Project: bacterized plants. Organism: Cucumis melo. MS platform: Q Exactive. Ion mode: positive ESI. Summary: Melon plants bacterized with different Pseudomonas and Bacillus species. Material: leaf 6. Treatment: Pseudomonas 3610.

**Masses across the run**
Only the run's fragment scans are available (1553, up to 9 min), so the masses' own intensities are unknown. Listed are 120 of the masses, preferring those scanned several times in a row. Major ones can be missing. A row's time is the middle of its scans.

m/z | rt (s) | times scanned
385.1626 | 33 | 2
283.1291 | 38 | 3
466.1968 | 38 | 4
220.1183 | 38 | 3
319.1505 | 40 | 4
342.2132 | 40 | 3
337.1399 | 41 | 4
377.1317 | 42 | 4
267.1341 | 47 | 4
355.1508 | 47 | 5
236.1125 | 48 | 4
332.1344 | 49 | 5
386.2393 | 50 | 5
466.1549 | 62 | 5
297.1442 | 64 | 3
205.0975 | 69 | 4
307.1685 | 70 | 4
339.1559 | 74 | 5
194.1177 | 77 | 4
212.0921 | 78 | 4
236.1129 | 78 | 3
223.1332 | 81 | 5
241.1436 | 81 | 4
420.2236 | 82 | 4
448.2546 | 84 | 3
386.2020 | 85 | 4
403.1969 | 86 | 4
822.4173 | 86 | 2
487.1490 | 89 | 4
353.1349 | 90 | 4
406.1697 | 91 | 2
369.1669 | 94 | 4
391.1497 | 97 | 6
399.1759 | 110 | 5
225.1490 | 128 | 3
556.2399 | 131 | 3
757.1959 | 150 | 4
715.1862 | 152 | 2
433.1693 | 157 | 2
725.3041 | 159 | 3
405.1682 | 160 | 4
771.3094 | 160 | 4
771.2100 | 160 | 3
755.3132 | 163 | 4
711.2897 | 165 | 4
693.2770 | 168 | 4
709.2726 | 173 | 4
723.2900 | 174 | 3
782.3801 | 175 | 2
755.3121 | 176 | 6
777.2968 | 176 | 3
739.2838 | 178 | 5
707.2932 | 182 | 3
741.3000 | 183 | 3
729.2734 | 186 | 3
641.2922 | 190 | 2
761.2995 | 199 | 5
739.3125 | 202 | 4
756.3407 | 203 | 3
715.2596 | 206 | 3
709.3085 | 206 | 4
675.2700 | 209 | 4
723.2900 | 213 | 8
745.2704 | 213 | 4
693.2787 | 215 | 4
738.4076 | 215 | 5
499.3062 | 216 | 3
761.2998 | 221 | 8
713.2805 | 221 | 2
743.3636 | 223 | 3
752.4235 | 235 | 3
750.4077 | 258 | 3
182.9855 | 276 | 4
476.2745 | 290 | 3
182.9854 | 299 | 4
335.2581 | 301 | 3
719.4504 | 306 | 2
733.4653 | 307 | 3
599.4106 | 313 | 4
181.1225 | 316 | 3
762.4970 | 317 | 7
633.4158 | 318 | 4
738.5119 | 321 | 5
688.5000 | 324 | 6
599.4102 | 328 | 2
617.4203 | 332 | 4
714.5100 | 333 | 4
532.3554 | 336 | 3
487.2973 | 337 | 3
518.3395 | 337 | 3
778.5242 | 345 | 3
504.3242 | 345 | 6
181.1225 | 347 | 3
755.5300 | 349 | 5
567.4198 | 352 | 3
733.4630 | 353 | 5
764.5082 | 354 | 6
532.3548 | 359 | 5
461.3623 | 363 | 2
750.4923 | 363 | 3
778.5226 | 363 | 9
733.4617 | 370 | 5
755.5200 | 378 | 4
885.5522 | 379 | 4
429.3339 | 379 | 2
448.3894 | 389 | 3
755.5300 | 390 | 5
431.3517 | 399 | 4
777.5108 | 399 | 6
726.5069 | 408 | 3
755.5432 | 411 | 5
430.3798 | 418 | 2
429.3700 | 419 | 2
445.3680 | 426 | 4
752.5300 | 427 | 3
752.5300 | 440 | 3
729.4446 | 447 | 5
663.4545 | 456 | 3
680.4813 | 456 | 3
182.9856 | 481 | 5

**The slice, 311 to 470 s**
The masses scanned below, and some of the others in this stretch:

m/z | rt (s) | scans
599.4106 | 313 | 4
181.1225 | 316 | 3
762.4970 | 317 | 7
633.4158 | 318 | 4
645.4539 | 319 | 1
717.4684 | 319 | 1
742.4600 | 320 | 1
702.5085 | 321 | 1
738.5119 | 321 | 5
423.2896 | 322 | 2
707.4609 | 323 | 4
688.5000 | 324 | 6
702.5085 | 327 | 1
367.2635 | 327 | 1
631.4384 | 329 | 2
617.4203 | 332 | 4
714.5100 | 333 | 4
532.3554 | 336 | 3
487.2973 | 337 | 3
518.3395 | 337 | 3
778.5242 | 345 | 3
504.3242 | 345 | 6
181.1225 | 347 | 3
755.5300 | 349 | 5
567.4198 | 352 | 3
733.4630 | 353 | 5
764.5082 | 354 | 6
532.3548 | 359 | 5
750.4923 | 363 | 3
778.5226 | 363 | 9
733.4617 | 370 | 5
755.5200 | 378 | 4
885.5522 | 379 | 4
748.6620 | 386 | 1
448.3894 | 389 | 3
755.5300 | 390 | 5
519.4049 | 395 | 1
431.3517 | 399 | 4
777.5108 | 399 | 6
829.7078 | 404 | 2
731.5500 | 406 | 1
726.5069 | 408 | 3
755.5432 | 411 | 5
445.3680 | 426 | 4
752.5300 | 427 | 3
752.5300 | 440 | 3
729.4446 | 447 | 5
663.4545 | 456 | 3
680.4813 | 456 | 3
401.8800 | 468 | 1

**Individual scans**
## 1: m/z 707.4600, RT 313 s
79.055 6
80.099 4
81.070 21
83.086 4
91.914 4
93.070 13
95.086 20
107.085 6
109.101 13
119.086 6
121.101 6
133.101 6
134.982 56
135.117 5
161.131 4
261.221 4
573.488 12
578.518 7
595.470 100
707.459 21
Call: C38H69NaO8P+; most likely C38H69O8P as [M+Na]+. No structure assigned. Likely class: Glycerophospholipids.
Fragment ions: 79.055: C6H7+ | 81.070: C6H9+ | 93.070: C7H9+ | 95.086: C7H11+ | 107.085: C8H11+ | 109.101: C8H13+ | 119.086: C9H11+ | 121.101: C9H13+ | 133.101: C10H13+ | 134.982: CH5NaO4P+ | 135.117: C10H15+ | 261.221: C18H29O+ | 707.459: precursor

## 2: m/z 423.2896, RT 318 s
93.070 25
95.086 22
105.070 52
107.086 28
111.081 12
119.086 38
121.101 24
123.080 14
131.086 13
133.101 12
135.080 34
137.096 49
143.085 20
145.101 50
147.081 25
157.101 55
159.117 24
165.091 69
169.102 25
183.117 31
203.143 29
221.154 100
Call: Ion formula C28H39O3+; adduct and structure open.
Fragment ions: 93.070: C7H9+ | 95.086: C7H11+ | 105.070: C8H9+ | 107.086: C8H11+ | 111.081: C7H11O+ | 119.086: C9H11+ | 121.101: C9H13+ | 123.080: C8H11O+ | 131.086: C10H11+ | 133.101: C10H13+ | 135.080: C9H11O+ | 137.096: C9H13O+ | 143.085: C11H11+ | 145.101: C11H13+ | 147.081: C10H11O+ | 157.101: C12H13+ | 159.117: C12H15+ | 165.091: C10H13O2+ | 169.102: C13H13+ | 183.117: C14H15+ | 203.143: C14H19O+ | 221.154: C14H21O2+

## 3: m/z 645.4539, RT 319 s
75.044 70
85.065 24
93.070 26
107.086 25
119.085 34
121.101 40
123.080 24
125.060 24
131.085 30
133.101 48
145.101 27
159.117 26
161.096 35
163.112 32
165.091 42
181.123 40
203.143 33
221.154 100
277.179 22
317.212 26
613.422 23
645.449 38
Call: By mass alone: 163.112 C11H15O+, 159.117 C12H15+, 145.101 C11H13+, 133.101 C10H13+, 131.085 C10H11+, 125.060 C7H9O2+, 123.080 C8H11O+, 121.101 C9H13+, 119.085 C9H11+, 107.086 C8H11+, 93.070 C7H9+, 85.065 C5H9O+, 75.044 C3H7O2+. Formula candidates: C42H61O5+ 0.24.

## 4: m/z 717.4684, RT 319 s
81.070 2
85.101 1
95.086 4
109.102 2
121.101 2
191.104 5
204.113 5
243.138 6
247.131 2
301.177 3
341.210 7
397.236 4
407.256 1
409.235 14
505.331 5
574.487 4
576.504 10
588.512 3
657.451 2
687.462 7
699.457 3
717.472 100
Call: Mass differences fit H2O to 699.457. By mass alone: 121.101 C9H13+, 109.102 C8H13+, 95.086 C7H11+, 85.101 C6H13+, 81.070 C6H9+.

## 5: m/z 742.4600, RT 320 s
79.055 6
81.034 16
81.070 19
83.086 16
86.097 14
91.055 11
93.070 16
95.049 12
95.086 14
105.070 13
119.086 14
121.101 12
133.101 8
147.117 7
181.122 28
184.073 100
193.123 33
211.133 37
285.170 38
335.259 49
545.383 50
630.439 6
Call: By mass alone: 147.117 C11H15+, 133.101 C10H13+, 121.101 C9H13+, 119.086 C9H11+, 105.070 C8H9+, 95.086 C7H11+, 95.049 C6H7O+, 93.070 C7H9+, 91.055 C7H7+, 86.097 C5H12N+, 83.086 C6H11+, 81.070 C6H9+, 81.034 C5H5O+, 79.055 C6H7+.

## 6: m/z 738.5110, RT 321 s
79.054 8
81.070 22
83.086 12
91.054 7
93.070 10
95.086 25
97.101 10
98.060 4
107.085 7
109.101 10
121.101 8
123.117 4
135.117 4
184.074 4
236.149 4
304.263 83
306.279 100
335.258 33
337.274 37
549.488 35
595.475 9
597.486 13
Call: C41H73NO8P+; most likely C41H72NO8P as [M+H]+. No structure assigned. Likely class: Glycerophospholipids.
Fragment ions: 79.054: C6H7+ | 81.070: C6H9+ | 83.086: C6H11+ | 91.054: C7H7+ | 93.070: C7H9+ | 95.086: C7H11+ | 97.101: C7H13+ | 107.085: C8H11+ | 109.101: C8H13+ | 121.101: C9H13+ | 304.263: C20H34NO+ | 306.279: C20H36NO+ | 335.258: C21H35O3+ | 337.274: C21H37O3+ | 549.488: C35H65O4+

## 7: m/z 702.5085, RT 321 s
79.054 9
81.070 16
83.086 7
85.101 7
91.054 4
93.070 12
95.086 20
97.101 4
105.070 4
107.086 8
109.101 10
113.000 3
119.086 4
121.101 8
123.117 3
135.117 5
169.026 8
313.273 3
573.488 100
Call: Ion formula C38H73NO8P+; adduct and structure open.
Fragment ions: 79.054: C6H7+ | 81.070: C6H9+ | 83.086: C6H11+ | 85.101: C6H13+ | 93.070: C7H9+ | 95.086: C7H11+ | 107.086: C8H11+ | 109.101: C8H13+ | 121.101: C9H13+ | 135.117: C10H15+ | 169.026: C4H10O5P+ | 573.488: C37H65O4+

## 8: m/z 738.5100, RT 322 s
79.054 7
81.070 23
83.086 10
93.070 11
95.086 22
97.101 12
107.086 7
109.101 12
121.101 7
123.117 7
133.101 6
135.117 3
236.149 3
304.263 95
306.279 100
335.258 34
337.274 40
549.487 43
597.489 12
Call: C41H73NO8P+; most likely C41H72NO8P as [M+H]+. No structure assigned. Likely class: Glycerophospholipids.
Fragment ions: 79.054: C6H7+ | 81.070: C6H9+ | 83.086: C6H11+ | 93.070: C7H9+ | 95.086: C7H11+ | 97.101: C7H13+ | 107.086: C8H11+ | 109.101: C8H13+ | 121.101: C9H13+ | 123.117: C9H15+ | 133.101: C10H13+ | 304.263: C20H34NO+ | 306.279: C20H36NO+ | 335.258: C21H35O3+ | 337.274: C21H37O3+ | 549.487: C35H65O4+ | 597.489: C39H65O4+

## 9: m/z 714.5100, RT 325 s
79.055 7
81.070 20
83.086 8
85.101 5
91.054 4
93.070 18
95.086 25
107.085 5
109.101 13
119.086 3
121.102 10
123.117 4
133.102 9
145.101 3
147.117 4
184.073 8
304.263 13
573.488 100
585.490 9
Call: Ion formula C39H73NO8P+; adduct and structure open. Likely class: Glycerophospholipids.
Fragment ions: 79.055: C6H7+ | 81.070: C6H9+ | 83.086: C6H11+ | 85.101: C6H13+ | 93.070: C7H9+ | 95.086: C7H11+ | 107.085: C8H11+ | 109.101: C8H13+ | 121.102: C9H13+ | 133.102: C10H13+ | 184.073: C5H15NO4P+ | 304.263: C20H34NO+ | 573.488: C37H65O4+ | 585.490: C38H65O4+

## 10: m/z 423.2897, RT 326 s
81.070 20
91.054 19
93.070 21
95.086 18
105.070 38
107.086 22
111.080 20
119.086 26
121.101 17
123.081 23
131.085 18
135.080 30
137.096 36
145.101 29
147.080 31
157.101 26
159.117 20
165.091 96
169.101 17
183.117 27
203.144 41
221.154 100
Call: Ion formula C28H39O3+; adduct and structure open.
Fragment ions: 81.070: C6H9+ | 91.054: C7H7+ | 93.070: C7H9+ | 95.086: C7H11+ | 105.070: C8H9+ | 107.086: C8H11+ | 111.080: C7H11O+ | 119.086: C9H11+ | 121.101: C9H13+ | 123.081: C8H11O+ | 131.085: C10H11+ | 135.080: C9H11O+ | 137.096: C9H13O+ | 145.101: C11H13+ | 147.080: C10H11O+ | 157.101: C12H13+ | 159.117: C12H15+ | 165.091: C10H13O2+ | 169.101: C13H13+ | 183.117: C14H15+ | 203.144: C14H19O+ | 221.154: C14H21O2+

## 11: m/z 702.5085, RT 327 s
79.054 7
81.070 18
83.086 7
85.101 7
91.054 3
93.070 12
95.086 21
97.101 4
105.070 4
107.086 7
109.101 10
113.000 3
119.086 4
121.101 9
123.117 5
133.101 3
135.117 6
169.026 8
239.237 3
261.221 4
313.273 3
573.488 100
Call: Ion formula C38H73NO8P+; adduct and structure open. Likely class: Glycerophospholipids.
Fragment ions: 79.054: C6H7+ | 81.070: C6H9+ | 83.086: C6H11+ | 85.101: C6H13+ | 93.070: C7H9+ | 95.086: C7H11+ | 97.101: C7H13+ | 107.086: C8H11+ | 109.101: C8H13+ | 121.101: C9H13+ | 123.117: C9H15+ | 135.117: C10H15+ | 169.026: C4H10O5P+ | 261.221: C18H29O+ | 573.488: C37H65O4+

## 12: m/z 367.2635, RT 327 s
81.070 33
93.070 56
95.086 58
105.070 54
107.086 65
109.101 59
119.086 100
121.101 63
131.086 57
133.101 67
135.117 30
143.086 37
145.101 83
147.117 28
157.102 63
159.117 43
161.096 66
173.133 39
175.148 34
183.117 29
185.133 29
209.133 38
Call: Ion formula C25H35O2+; adduct and structure open.
Fragment ions: 81.070: C6H9+ | 93.070: C7H9+ | 95.086: C7H11+ | 105.070: C8H9+ | 107.086: C8H11+ | 109.101: C8H13+ | 119.086: C9H11+ | 121.101: C9H13+ | 131.086: C10H11+ | 133.101: C10H13+ | 135.117: C10H15+ | 143.086: C11H11+ | 145.101: C11H13+ | 147.117: C11H15+ | 157.102: C12H13+ | 159.117: C12H15+ | 161.096: C11H13O+ | 173.133: C13H17+ | 175.148: C13H19+ | 183.117: C14H15+ | 185.133: C14H17+ | 209.133: C16H17+
Ranked candidates: CC(C=O)=CC=CC=C(C)C=CC=C(C)C=CC1C(C)=CC(O)CC1(C)C as [M+H]+: 0.19 | CC(C=O)=CC=CC=C(C)C=CC=C(C)C=CC1(O)C(C)(C)CCCC1(C)O as [M+H-H2O]+: 0.08 | not listed: 0.73

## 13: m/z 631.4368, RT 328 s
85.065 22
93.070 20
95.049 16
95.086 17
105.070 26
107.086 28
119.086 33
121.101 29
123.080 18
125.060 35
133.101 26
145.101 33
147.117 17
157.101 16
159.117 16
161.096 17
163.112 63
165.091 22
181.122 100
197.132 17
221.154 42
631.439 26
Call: Formula candidates: C41H59O5+ 0.78. The first would be C41H58O5 as [M+H]+. Under C41H59O5+: fragments: 221.154 C14H21O2+, 197.132 C15H17+, 181.122 C11H17O2+, 165.091 C10H13O2+, 163.112 C11H15O+, 161.096 C11H13O+, 159.117 C12H15+, 157.101 C12H13+, 147.117 C11H15+, 145.101 C11H13+, 133.101 C10H13+, 125.060 C7H9O2+, 123.080 C8H11O+, 121.101 C9H13+, 119.086 C9H11+, 107.086 C8H11+, 105.070 C8H9+, 95.086 C7H11+, 95.049 C6H7O+, 93.070 C7H9+, 85.065 C5H9O+. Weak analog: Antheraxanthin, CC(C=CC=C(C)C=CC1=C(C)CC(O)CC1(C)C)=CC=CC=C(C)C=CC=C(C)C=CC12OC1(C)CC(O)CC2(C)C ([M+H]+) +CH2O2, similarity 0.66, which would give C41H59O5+.

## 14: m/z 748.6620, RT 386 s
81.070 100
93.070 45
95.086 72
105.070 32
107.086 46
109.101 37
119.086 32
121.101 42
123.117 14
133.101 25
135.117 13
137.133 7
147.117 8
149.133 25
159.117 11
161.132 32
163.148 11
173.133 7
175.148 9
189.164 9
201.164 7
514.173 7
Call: Ion formula probably C50H86NO3+.
Fragment ions: 81.070: C6H9+ | 93.070: C7H9+ | 95.086: C7H11+ | 105.070: C8H9+ | 107.086: C8H11+ | 109.101: C8H13+ | 119.086: C9H11+ | 121.101: C9H13+ | 123.117: C9H15+ | 133.101: C10H13+ | 135.117: C10H15+ | 137.133: C10H17+ | 147.117: C11H15+ | 149.133: C11H17+ | 159.117: C12H15+ | 161.132: C12H17+ | 163.148: C12H19+ | 173.133: C13H17+ | 175.148: C13H19+ | 189.164: C14H21+ | 201.164: C15H21+

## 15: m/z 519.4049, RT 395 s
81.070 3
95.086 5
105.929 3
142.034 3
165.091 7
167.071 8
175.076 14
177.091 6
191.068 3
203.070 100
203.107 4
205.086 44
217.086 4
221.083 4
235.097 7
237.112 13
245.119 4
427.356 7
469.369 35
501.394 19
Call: C32H55O5+; most likely C32H54O5 as [M+H]+. No structure assigned.
Fragment ions: 95.086: C7H11+ | 165.091: C10H13O2+ | 167.071: C9H11O3+ | 175.076: C11H11O2+ | 177.091: C11H13O2+ | 203.070: C12H11O3+ | 203.107: C13H15O2+ | 205.086: C12H13O3+ | 217.086: C13H13O3+ | 235.097: C13H15O4+ | 237.112: C13H17O4+ | 427.356: C29H47O2+ | 469.369: C31H49O3+ | 501.394: C32H53O4+

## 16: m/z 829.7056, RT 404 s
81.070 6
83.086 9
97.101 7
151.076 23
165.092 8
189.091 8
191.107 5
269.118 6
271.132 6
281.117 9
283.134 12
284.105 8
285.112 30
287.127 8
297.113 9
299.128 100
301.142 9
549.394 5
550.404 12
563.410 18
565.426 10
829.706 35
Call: By mass alone: 165.092 C10H13O2+, 97.101 C7H13+, 83.086 C6H11+, 81.070 C6H9+.

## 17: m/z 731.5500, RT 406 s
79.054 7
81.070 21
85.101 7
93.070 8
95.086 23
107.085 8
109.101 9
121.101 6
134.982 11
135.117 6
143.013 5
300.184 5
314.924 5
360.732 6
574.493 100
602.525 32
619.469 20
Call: By mass alone: 135.117 C10H15+, 121.101 C9H13+, 109.101 C8H13+, 107.085 C8H11+, 95.086 C7H11+, 93.070 C7H9+, 85.101 C6H13+, 81.070 C6H9+, 79.054 C6H7+.

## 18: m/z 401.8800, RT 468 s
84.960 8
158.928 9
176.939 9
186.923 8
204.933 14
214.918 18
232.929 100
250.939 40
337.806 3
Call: Reads as inorganic or metal-containing ion.

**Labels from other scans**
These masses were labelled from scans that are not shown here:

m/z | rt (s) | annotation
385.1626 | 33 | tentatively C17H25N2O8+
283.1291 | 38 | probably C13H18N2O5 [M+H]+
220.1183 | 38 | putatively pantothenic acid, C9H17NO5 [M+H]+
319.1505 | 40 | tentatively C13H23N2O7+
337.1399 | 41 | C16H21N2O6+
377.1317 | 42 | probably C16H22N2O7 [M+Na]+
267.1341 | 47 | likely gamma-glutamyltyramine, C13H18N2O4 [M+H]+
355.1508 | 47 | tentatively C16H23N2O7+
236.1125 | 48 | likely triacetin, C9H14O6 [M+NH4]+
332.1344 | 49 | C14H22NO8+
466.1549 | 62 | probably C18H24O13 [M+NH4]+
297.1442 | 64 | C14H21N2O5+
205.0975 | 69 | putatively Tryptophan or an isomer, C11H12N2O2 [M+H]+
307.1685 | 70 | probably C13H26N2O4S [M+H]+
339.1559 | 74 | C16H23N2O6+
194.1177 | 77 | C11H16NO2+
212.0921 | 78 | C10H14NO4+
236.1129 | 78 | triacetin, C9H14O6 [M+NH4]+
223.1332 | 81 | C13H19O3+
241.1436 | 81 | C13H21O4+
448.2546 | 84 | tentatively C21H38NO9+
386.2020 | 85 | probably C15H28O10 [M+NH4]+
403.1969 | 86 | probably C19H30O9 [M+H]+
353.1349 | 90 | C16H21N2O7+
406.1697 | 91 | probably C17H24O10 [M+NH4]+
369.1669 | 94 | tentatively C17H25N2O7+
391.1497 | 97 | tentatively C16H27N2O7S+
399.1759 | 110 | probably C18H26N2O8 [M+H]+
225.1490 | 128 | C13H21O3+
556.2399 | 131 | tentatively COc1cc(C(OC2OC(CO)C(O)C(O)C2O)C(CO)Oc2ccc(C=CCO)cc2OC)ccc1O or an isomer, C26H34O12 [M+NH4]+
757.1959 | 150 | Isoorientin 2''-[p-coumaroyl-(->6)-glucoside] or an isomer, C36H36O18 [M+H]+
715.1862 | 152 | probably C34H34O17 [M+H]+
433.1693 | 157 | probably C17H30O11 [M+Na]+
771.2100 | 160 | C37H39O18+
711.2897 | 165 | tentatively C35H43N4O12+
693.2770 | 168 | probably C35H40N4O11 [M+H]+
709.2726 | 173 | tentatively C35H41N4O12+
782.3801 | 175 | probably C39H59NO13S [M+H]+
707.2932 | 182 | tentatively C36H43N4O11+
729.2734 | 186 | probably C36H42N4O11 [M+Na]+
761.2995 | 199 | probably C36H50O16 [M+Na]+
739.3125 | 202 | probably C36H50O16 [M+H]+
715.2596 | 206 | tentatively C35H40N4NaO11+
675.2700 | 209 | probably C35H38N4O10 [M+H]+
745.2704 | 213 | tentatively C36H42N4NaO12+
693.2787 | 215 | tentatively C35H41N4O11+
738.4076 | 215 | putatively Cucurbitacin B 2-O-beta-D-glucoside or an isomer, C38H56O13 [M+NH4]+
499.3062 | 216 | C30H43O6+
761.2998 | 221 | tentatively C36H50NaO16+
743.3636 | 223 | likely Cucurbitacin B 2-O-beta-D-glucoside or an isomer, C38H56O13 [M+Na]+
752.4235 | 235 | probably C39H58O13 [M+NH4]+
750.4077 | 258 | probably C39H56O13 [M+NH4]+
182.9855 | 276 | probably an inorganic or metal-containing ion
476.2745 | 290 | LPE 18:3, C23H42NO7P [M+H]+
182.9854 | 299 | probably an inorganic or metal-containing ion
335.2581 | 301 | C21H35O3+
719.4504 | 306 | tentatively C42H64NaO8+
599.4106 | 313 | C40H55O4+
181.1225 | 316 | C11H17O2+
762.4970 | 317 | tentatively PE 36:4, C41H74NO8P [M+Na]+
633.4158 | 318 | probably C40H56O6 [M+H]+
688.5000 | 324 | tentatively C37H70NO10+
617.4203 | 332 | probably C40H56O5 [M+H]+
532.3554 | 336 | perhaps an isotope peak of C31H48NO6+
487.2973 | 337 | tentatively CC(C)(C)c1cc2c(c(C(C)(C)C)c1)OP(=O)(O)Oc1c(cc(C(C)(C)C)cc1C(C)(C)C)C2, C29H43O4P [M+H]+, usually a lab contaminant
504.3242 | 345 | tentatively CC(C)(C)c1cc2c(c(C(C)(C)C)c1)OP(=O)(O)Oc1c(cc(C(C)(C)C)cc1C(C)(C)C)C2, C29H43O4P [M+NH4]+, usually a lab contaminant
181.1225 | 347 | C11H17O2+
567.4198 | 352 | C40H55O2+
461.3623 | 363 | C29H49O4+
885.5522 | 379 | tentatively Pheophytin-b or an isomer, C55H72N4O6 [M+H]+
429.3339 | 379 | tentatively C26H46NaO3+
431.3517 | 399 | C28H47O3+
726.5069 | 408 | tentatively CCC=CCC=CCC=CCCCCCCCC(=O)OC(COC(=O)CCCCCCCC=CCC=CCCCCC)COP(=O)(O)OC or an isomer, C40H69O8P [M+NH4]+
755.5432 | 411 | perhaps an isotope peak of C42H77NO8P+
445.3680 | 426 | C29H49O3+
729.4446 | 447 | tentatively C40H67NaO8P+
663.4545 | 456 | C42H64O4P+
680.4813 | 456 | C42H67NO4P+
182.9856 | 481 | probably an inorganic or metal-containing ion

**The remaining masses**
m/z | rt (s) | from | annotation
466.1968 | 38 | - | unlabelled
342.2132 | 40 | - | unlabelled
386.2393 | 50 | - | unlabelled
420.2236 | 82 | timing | probably [M+NH4]+ of the molecule that gives 403.1969 (C19H30O9)
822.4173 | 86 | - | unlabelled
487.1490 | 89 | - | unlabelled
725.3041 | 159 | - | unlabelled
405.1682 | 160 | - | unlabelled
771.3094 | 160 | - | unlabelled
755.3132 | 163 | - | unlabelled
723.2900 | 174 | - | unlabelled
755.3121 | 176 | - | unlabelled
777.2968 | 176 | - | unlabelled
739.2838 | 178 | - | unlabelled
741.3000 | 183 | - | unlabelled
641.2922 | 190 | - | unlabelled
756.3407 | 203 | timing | probably [M+NH4]+ of the molecule that gives 739.3125 (C36H50O16)
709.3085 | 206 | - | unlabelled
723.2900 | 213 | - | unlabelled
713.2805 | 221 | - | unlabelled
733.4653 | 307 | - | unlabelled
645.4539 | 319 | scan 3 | unlabelled
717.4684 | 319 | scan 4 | unlabelled
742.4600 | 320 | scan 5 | unlabelled
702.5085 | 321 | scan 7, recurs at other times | C38H73NO8P+ (perhaps background, or a peak's tail)
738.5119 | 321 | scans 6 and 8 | probably C41H72NO8P [M+H]+
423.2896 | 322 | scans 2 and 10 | C28H39O3+
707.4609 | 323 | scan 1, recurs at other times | probably C38H69O8P [M+Na]+ (perhaps background, or a peak's tail)
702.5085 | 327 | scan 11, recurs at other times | C38H73NO8P+ (perhaps background, or a peak's tail)
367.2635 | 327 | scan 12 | C25H35O2+
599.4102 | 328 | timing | probably [M+H-H2O]+ of the molecule that gives 617.4203 (C40H56O5)
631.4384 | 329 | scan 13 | unlabelled
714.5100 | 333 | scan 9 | C39H73NO8P+
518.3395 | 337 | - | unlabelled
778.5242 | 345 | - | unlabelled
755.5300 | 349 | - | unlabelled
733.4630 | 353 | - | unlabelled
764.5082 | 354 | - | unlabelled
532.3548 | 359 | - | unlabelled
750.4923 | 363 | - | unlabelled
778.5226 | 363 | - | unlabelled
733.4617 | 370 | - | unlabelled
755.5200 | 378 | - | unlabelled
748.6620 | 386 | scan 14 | tentatively C50H86NO3+
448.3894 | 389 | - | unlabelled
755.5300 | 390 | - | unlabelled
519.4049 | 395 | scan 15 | probably C32H54O5 [M+H]+
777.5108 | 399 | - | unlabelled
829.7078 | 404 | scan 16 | unlabelled
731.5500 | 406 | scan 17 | unlabelled
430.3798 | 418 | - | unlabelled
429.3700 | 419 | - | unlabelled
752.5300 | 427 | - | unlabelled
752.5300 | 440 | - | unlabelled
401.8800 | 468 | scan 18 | probably an inorganic or metal-containing ion

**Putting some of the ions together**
- At 86 s, 2 masses probably come from one molecule, C19H30O9: 403.1969 [M+H]+ and 420.2236 [M+NH4]+.
- At 202 s, 2 masses probably come from one molecule, C36H50O16: 739.3125 [M+H]+ and 756.3407 [M+NH4]+.
- At 332 s, 2 masses probably come from one molecule, C40H56O5: 617.4203 [M+H]+ and 599.4102 [M+H-H2O]+.